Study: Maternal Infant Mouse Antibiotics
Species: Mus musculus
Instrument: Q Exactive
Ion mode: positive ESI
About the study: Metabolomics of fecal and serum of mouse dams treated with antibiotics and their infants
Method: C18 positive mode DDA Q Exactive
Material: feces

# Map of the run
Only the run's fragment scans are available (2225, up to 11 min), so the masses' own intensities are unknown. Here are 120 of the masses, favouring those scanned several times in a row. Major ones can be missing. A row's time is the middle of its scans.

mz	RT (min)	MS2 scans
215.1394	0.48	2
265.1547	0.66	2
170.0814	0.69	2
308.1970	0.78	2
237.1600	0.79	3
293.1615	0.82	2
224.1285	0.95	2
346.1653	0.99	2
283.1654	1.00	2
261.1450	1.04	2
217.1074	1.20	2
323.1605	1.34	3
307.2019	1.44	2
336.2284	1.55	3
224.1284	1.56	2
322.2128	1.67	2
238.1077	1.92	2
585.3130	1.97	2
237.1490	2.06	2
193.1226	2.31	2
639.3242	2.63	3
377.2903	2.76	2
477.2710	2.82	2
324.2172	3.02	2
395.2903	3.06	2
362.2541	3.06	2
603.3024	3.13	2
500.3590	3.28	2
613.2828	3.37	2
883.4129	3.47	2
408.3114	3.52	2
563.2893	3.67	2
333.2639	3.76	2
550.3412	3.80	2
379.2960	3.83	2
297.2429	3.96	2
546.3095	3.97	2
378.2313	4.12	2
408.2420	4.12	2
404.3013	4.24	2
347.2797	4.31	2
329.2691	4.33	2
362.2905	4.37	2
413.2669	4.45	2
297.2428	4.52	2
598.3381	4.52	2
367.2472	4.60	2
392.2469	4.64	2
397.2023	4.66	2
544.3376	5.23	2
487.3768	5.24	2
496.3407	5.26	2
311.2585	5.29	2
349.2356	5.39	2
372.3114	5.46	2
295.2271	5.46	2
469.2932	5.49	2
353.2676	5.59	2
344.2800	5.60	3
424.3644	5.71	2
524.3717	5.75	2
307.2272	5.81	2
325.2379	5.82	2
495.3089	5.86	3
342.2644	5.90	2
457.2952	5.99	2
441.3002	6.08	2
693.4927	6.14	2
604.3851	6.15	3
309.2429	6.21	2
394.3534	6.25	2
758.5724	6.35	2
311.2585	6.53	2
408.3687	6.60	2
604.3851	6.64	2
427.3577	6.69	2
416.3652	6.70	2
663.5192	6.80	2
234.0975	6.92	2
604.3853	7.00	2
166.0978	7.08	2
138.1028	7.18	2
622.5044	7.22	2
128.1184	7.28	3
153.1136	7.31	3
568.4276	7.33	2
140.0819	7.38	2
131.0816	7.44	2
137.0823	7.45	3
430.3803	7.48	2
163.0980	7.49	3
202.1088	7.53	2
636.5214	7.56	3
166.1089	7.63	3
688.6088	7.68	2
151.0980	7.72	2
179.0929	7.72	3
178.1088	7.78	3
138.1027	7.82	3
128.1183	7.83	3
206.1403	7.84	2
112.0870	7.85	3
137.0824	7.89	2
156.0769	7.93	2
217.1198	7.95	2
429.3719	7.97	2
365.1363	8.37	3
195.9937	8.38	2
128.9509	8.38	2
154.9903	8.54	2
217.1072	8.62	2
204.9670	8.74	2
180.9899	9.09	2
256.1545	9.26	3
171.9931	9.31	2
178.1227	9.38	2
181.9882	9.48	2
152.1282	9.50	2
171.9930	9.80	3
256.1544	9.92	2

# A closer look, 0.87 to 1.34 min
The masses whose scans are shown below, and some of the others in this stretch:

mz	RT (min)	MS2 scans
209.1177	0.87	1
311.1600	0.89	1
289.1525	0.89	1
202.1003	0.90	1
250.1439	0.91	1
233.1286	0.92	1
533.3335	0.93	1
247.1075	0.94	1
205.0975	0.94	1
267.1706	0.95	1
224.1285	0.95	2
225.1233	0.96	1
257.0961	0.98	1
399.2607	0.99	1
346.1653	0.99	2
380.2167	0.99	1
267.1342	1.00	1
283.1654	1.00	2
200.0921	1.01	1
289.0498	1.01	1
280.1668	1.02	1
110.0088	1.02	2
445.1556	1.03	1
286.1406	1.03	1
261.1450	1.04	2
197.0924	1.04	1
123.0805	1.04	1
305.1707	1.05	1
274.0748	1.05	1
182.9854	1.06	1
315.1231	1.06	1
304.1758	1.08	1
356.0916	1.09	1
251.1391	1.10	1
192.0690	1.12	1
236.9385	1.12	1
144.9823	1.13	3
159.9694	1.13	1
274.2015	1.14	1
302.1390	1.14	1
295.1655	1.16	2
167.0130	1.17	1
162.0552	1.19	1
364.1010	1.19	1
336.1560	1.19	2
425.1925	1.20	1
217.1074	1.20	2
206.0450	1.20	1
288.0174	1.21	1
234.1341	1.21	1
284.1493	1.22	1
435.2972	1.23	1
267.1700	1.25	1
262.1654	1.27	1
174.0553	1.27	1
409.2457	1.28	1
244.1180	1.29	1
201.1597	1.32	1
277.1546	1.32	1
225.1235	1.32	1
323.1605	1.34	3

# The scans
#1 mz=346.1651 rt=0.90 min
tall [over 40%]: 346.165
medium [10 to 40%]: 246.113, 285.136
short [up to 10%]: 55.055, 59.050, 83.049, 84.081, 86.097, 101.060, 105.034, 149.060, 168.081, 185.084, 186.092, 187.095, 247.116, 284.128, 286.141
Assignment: Best ion formula, uncertain: C19H24NO5+. A better scan would help confirm this. Estimated probability 0.73.
Peak assignments:
55.055 C4H7+
83.049 C5H7O+
101.060 C5H9O2+
105.034 C7H5O+
149.060 C9H9O2+
168.081 C12H10N+
185.084 C12H11NO+•
186.092 C12H12NO+
246.113 C14H16NO3+
284.128 C17H18NO3+ (loss of C2H6O2)
285.136 C17H19NO3+•
346.165 C19H24NO5+ precursor

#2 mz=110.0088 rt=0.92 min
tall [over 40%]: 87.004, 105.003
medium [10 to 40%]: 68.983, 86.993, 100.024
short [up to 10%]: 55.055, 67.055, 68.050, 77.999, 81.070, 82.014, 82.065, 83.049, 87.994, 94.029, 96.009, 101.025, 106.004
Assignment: Likely magnesium adduct ion: MgC3H4NO2+. Estimated probability 0.79.

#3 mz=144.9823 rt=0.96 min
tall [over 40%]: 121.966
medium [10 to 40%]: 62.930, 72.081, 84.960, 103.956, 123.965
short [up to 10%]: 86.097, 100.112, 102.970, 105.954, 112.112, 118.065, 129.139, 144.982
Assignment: Likely inorganic or metal-containing ion. Estimated probability 0.80.

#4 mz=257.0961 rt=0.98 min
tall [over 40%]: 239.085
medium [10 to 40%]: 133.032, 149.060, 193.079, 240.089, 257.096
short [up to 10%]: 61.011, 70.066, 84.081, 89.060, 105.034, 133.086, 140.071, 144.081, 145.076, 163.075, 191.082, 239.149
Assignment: Ion formula C11H17N2O3S+; adduct and structure open. Estimated probability 0.97.
Peak assignments:
61.011 C2H5S+
70.066 C4H8N+
84.081 C5H10N+
105.034 C7H5O+
133.032 C5H9O2S+
140.071 C7H10NO2+
144.081 C10H10N+
145.076 C9H9N2+
149.060 C9H9O2+
163.075 C10H11O2+ (loss of CH6N2OS)
191.082 C10H11N2O2+
193.079 C10H13N2S+ (loss of CH2O2 + H2O)
239.085 C11H15N2O2S+ (loss of H2O)
257.096 C11H17N2O3S+ precursor

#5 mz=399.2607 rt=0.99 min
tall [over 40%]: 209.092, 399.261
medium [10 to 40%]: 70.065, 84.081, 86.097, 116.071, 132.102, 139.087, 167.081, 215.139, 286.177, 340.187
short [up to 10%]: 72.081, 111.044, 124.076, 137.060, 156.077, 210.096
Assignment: Best ion formula, uncertain: C19H35N4O5+. This spectrum alone may not be enough to confirm it. Estimated probability 0.67.
Peak assignments:
70.065 C4H8N+
72.081 C4H10N+
84.081 C5H10N+
86.097 C5H12N+
111.044 C6H7O2+
116.071 C5H10NO2+
124.076 C7H10NO+
132.102 C6H14NO2+
137.060 C8H9O2+
139.087 C7H11N2O+
156.077 C6H10N3O2+
167.081 C8H11N2O2+
209.092 C10H13N2O3+
215.139 C10H19N2O3+
286.177 C13H24N3O4+
340.187 C16H26N3O5+ (loss of C3H9N)
399.261 C19H35N4O5+ precursor

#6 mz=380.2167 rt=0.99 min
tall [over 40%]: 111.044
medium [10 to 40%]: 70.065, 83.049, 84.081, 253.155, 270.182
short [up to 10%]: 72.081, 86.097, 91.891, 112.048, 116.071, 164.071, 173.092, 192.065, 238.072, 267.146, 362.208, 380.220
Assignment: Fragments with one fitting formula: 173.092 C7H13N2O3+, 116.071 C5H10NO2+, 111.044 C6H7O2+, 86.097 C5H12N+, 84.081 C5H10N+, 83.049 C5H7O+, 70.065 C4H8N+.

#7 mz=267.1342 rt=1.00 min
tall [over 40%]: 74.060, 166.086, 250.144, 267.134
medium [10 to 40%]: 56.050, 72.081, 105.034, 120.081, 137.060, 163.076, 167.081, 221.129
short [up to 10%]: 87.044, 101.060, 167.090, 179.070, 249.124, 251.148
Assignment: Likely H-Thr-Phe-OH, CC(O)C(N)C(=O)NC(Cc1ccccc1)C(=O)O or a close isomer (C13H18N2O4, [M+H]+). Estimated probability 0.79. Class: Carboxylic acids and derivatives.
Peak assignments:
56.050 C3H6N+
72.081 C4H10N+
74.060 C3H8NO+
87.044 C4H7O2+
101.060 C5H9O2+
105.034 C7H5O+
120.081 C8H10N+
137.060 C8H9O2+
163.076 C10H11O2+
166.086 C9H12NO2+
167.081 C8H11N2O2+
179.070 C10H11O3+ (loss of C3H8N2O)
221.129 C12H17N2O2+ (loss of CH2O2)
249.124 C13H17N2O3+ (loss of H2O)
267.134 C13H19N2O4+ precursor

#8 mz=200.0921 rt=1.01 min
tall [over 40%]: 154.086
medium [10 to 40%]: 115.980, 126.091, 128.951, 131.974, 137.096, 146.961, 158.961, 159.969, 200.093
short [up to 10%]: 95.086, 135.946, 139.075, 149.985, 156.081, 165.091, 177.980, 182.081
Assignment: Ion formula C9H14NO4+; adduct and structure open.

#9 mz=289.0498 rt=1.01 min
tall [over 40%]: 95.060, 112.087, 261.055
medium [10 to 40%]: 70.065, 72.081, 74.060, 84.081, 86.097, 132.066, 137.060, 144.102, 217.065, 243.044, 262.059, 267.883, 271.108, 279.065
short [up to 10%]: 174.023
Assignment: Best ion formula, uncertain: C10H13N2O6S+. A better scan would help confirm this. Estimated probability 0.58.
Chance of each structure for C10H9NO6S [M+NH4]+:
32% O=C(O)Cc1c[nH]c2ccc(OS(=O)(=O)O)cc12
68% other
Peak assignments:
70.065 C4H8N+
72.081 C4H10N+
74.060 C3H8NO+
84.081 C5H10N+
95.060 C5H7N2+
132.066 C5H10NO3+
137.060 C8H9O2+
174.023 C6H8NO3S+
217.065 C8H13N2O3S+ (loss of C2O3)
243.044 C9H11N2O4S+ (loss of CH2O2)
261.055 C9H13N2O5S+ (loss of CO)

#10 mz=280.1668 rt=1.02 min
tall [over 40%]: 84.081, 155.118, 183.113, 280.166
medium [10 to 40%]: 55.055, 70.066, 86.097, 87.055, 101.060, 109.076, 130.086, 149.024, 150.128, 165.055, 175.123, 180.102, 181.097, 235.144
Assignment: Precursor loses CH3NO to 235.144. Fragments with one fitting formula: 155.118 C8H15N2O+, 150.128 C10H16N+, 130.086 C6H12NO2+, 109.076 C6H9N2+, 101.060 C5H9O2+, 87.055 C3H7N2O+, 86.097 C5H12N+, 84.081 C5H10N+, 70.066 C4H8N+, 55.055 C4H7+.

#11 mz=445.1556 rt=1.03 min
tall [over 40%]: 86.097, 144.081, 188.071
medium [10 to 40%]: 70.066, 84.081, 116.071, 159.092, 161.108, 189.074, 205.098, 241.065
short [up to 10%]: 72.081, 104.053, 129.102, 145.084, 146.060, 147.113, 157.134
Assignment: Fragments with one fitting formula: 161.108 C10H13N2+, 159.092 C10H11N2+, 157.134 C8H17N2O+, 147.113 C6H15N2O2+, 146.060 C9H8NO+, 144.081 C10H10N+, 129.102 C6H13N2O+, 116.071 C5H10NO2+, 86.097 C5H12N+, 84.081 C5H10N+, 72.081 C4H10N+, 70.066 C4H8N+. Tentative formulas, best first: C29H21N2O3+ 0.20.

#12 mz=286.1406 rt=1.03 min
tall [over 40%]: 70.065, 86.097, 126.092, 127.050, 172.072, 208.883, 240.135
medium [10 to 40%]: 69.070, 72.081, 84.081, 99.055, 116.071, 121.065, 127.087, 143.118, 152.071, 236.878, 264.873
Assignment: Ion C12H20N3O5+, likely [M+H]+ of C12H19N3O5; structure open. Estimated probability 0.76. Class: Carboxylic acids and derivatives. A better scan would help confirm this.
Chance of each structure for C12H19N3O5 [M+H]+:
11% CC(C)CC1NC(=O)C(CC(=O)NCC(=O)O)NC1=O (in silico)
89% other
Peak assignments:
69.070 C5H9+
70.065 C4H8N+
72.081 C4H10N+
84.081 C5H10N+
86.097 C5H12N+
99.055 C4H7N2O+
116.071 C5H10NO2+
121.065 C8H9O+
126.092 C7H12NO+
127.050 C5H7N2O2+
127.087 C6H11N2O+
143.118 C7H15N2O+
152.071 C8H10NO2+
172.072 C6H10N3O3+
240.135 C11H18N3O3+ (loss of CH2O2)

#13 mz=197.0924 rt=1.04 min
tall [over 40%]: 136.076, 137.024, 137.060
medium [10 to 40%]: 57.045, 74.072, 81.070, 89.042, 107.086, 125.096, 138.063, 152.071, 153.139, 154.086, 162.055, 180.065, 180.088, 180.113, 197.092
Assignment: Best ion formula, uncertain: C9H13N2O3+. Estimated probability 0.69.
Peak assignments:
57.045 C2H5N2+
81.070 C6H9+
107.086 C8H11+ (loss of CH2N2O3)
125.096 C8H13O+ (loss of CN2O2)
136.076 C8H10NO+ (loss of CH3NO2)
137.024 C7H5O3+ (loss of C2H8N2)
137.060 C8H9O2+ (loss of CH4N2O)
152.071 C8H10NO2+ (loss of CH3NO)
154.086 C8H12NO2+ (loss of HNCO)
162.055 C9H8NO2+ (loss of H2O + NH3)
180.065 C9H10NO3+ (loss of NH3)
197.092 C9H13N2O3+ precursor

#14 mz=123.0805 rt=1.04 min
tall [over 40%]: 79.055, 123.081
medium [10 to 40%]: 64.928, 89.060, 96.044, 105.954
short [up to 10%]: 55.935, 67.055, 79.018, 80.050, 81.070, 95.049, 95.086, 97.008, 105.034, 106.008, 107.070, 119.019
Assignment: Ion formula C8H11O+; adduct and structure open. Possibly formed in the source.

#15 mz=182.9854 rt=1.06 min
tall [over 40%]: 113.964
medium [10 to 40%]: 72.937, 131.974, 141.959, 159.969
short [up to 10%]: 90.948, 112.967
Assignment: Likely inorganic or metal-containing ion. Estimated probability 0.80.

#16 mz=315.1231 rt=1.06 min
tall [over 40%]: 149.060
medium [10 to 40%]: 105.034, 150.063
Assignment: Likely Diethylene glycol dibenzoate, O=C(OCCOCCOC(=O)c1ccccc1)c1ccccc1 (C18H18O5, [M+H]+). Estimated probability 0.84.
Chance of each structure for C18H18O5 [M+H]+:
84% Diethylene glycol dibenzoate, O=C(OCCOCCOC(=O)c1ccccc1)c1ccccc1
16% other
Peak assignments:
105.034 C7H5O+ benzoyl
149.060 C9H9O2+

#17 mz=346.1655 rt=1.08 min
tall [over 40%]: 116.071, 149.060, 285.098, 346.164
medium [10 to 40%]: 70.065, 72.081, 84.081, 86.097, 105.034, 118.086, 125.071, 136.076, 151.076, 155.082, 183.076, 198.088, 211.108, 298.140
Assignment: Best ion formula, uncertain: C19H24NO5+. A better scan would help confirm this. Estimated probability 0.78.
Peak assignments:
70.065 C4H8N+
72.081 C4H10N+
84.081 C5H10N+
86.097 C5H12N+
105.034 C7H5O+
116.071 C5H10NO2+
118.086 C5H12NO2+
136.076 C8H10NO+
149.060 C9H9O2+
151.076 C9H11O2+
346.164 C19H24NO5+ precursor

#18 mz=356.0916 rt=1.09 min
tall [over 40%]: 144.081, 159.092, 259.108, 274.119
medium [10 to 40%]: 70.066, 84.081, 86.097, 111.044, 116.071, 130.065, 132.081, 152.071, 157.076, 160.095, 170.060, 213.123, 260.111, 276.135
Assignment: Ion C14H18N3O6S+, likely [M+H]+ of C14H17N3O6S; structure open. Estimated probability 0.82. Class: Carboxylic acids and derivatives.
Chance of each structure for C14H17N3O6S [M+H]+:
17% NC(Cc1c[nH]c2ccccc12)C(=O)NC(CS(=O)(=O)O)C(=O)O (in silico)
83% other
Peak assignments:
70.066 C4H8N+
84.081 C5H10N+
86.097 C5H12N+
111.044 C6H7O2+
116.071 C5H10NO2+
130.065 C9H8N+
132.081 C9H10N+
144.081 C10H10N+
152.071 C8H10NO2+
157.076 C10H9N2+
159.092 C10H11N2+
259.108 C14H15N2O3+ (loss of H3NO3S)
274.119 C14H16N3O3+ (loss of H2O3S)
276.135 C14H18N3O3+ (loss of SO3)

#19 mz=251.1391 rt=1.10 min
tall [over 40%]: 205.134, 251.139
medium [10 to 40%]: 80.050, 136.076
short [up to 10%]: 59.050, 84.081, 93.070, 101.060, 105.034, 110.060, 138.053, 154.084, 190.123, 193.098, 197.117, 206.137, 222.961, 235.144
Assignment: Ion formula C13H19N2O3+; adduct and structure open. A better scan would help confirm this. Estimated probability 0.95.
Peak assignments:
59.050 C3H7O+
80.050 C5H6N+
84.081 C5H10N+
93.070 C7H9+
101.060 C5H9O2+
105.034 C7H5O+
110.060 C6H8NO+
136.076 C8H10NO+
190.123 C12H16NO+ (loss of CH3NO2)
193.098 C10H13N2O2+ (loss of C3H6O)
197.117 C11H17O3+ (loss of C2H2N2)
205.134 C12H17N2O+ (loss of CH2O2)
251.139 C13H19N2O3+ precursor

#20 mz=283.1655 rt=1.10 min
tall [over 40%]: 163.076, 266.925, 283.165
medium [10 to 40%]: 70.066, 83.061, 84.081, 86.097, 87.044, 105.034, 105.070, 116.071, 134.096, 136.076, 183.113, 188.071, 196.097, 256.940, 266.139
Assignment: Best ion formula, uncertain: C14H23N2O4+. Estimated probability 0.64.
Peak assignments:
70.066 C4H8N+
83.061 C4H7N2+
84.081 C5H10N+
86.097 C5H12N+
87.044 C4H7O2+
105.034 C7H5O+
105.070 C8H9+
116.071 C5H10NO2+
134.096 C9H12N+
136.076 C8H10NO+
163.076 C10H11O2+
183.113 C9H15N2O2+
188.071 C11H10NO2+
196.097 C10H14NO3+ (loss of C4H9NO)
266.139 C14H20NO4+ (loss of NH3)
283.165 C14H23N2O4+ precursor

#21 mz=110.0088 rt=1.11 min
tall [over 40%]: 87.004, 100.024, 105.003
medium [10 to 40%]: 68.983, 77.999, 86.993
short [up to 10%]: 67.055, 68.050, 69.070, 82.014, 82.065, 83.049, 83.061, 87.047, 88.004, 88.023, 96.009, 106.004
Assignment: Likely magnesium adduct ion: MgC3H4NO2+. Estimated probability 0.79.

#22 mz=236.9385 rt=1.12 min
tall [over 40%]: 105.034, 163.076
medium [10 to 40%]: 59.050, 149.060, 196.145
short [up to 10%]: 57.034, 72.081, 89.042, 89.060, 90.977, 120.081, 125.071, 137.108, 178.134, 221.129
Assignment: Likely inorganic or metal-containing ion. A better scan would help confirm this. Estimated probability 0.78.

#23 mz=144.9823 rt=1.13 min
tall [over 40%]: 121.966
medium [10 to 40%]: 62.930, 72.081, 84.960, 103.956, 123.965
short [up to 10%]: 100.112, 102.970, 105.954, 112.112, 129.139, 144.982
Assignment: Likely inorganic or metal-containing ion. Estimated probability 0.80.

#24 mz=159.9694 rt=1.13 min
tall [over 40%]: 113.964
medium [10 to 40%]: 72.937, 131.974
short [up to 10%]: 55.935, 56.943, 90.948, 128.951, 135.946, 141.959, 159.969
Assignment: Likely inorganic or metal-containing ion. Estimated probability 0.80.

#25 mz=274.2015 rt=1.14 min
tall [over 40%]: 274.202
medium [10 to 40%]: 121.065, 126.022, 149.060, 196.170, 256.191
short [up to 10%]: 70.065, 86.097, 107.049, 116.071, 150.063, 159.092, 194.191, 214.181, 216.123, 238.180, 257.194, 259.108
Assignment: Ion C14H28NO4+, likely [M+H]+ of C14H27NO4; structure open. Estimated probability 0.80.
Chance of each structure for C14H27NO4 [M+H]+:
12% CC1NC(CCCCCC(O)CC(=O)O)CCC1O (in silico)
3% CCCC(O)CC1CCCC(CC(O)CC(=O)O)N1 (in silico)
85% other
Peak assignments:
70.065 C4H8N+
86.097 C5H12N+
107.049 C7H7O+
116.071 C5H10NO2+
121.065 C8H9O+
149.060 C9H9O2+
194.191 C13H24N+ (loss of CH4O4)
196.170 C12H22NO+ (loss of C2H6O3)
214.181 C12H24NO2+ (loss of C2H4O2)
216.123 C10H18NO4+ (loss of C4H10)
238.180 C14H24NO2+ (loss of 2 H2O)
256.191 C14H26NO3+ (loss of H2O)
274.202 C14H28NO4+ precursor

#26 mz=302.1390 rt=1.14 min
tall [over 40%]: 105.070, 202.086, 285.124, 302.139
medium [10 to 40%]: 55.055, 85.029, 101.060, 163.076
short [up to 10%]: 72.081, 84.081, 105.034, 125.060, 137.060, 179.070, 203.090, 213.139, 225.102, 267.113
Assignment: Best ion formula, uncertain: C17H20NO4+. Estimated probability 0.82.
Peak assignments:
55.055 C4H7+
72.081 C4H10N+
84.081 C5H10N+
85.029 C4H5O2+
101.060 C5H9O2+
105.034 C7H5O+
105.070 C8H9+
125.060 C7H9O2+
137.060 C8H9O2+
163.076 C10H11O2+
179.070 C10H11O3+
202.086 C12H12NO2+
302.139 C17H20NO4+ precursor

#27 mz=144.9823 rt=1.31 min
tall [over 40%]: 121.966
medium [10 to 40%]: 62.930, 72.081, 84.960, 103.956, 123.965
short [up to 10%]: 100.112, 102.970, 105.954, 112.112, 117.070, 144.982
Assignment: Likely inorganic or metal-containing ion. Estimated probability 0.80.

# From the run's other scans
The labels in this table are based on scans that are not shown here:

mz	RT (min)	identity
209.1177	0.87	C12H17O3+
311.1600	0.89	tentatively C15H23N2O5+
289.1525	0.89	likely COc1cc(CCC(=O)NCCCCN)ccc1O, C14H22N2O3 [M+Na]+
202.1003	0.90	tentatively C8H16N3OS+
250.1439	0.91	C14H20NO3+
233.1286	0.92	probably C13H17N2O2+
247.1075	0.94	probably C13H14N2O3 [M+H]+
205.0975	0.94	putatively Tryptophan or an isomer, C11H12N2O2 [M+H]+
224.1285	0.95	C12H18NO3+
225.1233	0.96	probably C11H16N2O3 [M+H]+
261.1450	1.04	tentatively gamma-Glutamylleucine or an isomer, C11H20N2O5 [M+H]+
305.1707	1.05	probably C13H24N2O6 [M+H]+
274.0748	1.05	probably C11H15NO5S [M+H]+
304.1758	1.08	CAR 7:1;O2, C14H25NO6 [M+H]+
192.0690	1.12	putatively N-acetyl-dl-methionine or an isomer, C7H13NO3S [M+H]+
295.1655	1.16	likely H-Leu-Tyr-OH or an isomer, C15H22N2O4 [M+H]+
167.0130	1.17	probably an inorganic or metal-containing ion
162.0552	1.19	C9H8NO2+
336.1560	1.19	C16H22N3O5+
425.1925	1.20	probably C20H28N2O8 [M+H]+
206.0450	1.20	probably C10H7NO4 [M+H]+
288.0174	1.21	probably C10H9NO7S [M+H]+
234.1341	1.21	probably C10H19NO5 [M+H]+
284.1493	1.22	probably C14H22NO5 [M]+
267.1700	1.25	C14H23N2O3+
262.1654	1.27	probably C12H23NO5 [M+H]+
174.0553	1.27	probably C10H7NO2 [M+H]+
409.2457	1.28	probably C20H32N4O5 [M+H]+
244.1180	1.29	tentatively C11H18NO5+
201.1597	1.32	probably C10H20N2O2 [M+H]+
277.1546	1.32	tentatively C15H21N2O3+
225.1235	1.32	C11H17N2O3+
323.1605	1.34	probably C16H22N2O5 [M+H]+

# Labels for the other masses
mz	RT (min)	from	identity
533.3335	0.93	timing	probably [2M+H]+ of the molecule that gives 289.1525 (likely COc1cc(CCC(=O)NCCCCN)ccc1O)
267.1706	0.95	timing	probably [M+H]+ of the molecule that gives 289.1525 (likely COc1cc(CCC(=O)NCCCCN)ccc1O)
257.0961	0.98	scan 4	C11H17N2O3S+
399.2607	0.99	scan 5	tentatively C19H35N4O5+
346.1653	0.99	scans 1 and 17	tentatively C19H24NO5+
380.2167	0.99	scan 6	unlabelled
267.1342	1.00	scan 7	likely H-Thr-Phe-OH or an isomer, C13H18N2O4 [M+H]+
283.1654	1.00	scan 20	tentatively C14H23N2O4+
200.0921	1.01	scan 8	probably C9H14NO4+
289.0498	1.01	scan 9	tentatively C10H13N2O6S+
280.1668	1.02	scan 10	unlabelled
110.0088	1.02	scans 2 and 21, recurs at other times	probably a magnesium adduct ion (perhaps background, or a peak's tail)
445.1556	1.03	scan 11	unlabelled
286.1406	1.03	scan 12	probably C12H19N3O5 [M+H]+
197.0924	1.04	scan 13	tentatively C9H13N2O3+
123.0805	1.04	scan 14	probably C8H11O+
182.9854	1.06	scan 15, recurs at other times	probably an inorganic or metal-containing ion (perhaps background, or a peak's tail)
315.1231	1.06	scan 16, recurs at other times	likely Diethylene glycol dibenzoate, C18H18O5 [M+H]+, usually a lab contaminant (perhaps background, or a peak's tail)
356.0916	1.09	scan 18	probably C14H17N3O6S [M+H]+
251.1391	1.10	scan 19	probably C13H19N2O3+
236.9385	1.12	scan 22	probably an inorganic or metal-containing ion
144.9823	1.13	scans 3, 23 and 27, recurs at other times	probably an inorganic or metal-containing ion (perhaps background, or a peak's tail)
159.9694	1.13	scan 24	probably an inorganic or metal-containing ion
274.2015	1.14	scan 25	probably C14H27NO4 [M+H]+
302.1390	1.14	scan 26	tentatively C17H20NO4+
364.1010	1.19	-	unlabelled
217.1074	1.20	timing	probably [M+H-NH3]+ of the molecule that gives 234.1341 (C10H19NO5)
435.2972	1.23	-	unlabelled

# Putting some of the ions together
- At 0.89 min, 3 masses probably come from one molecule, likely COc1cc(CCC(=O)NCCCCN)ccc1O (C14H22N2O3): 289.1525 [M+Na]+, 267.1706 [M+H]+ and 533.3335 [2M+H]+.
- At 1.21 min, 2 masses probably come from one molecule, C10H19NO5: 234.1341 [M+H]+ and 217.1074 [M+H-NH3]+.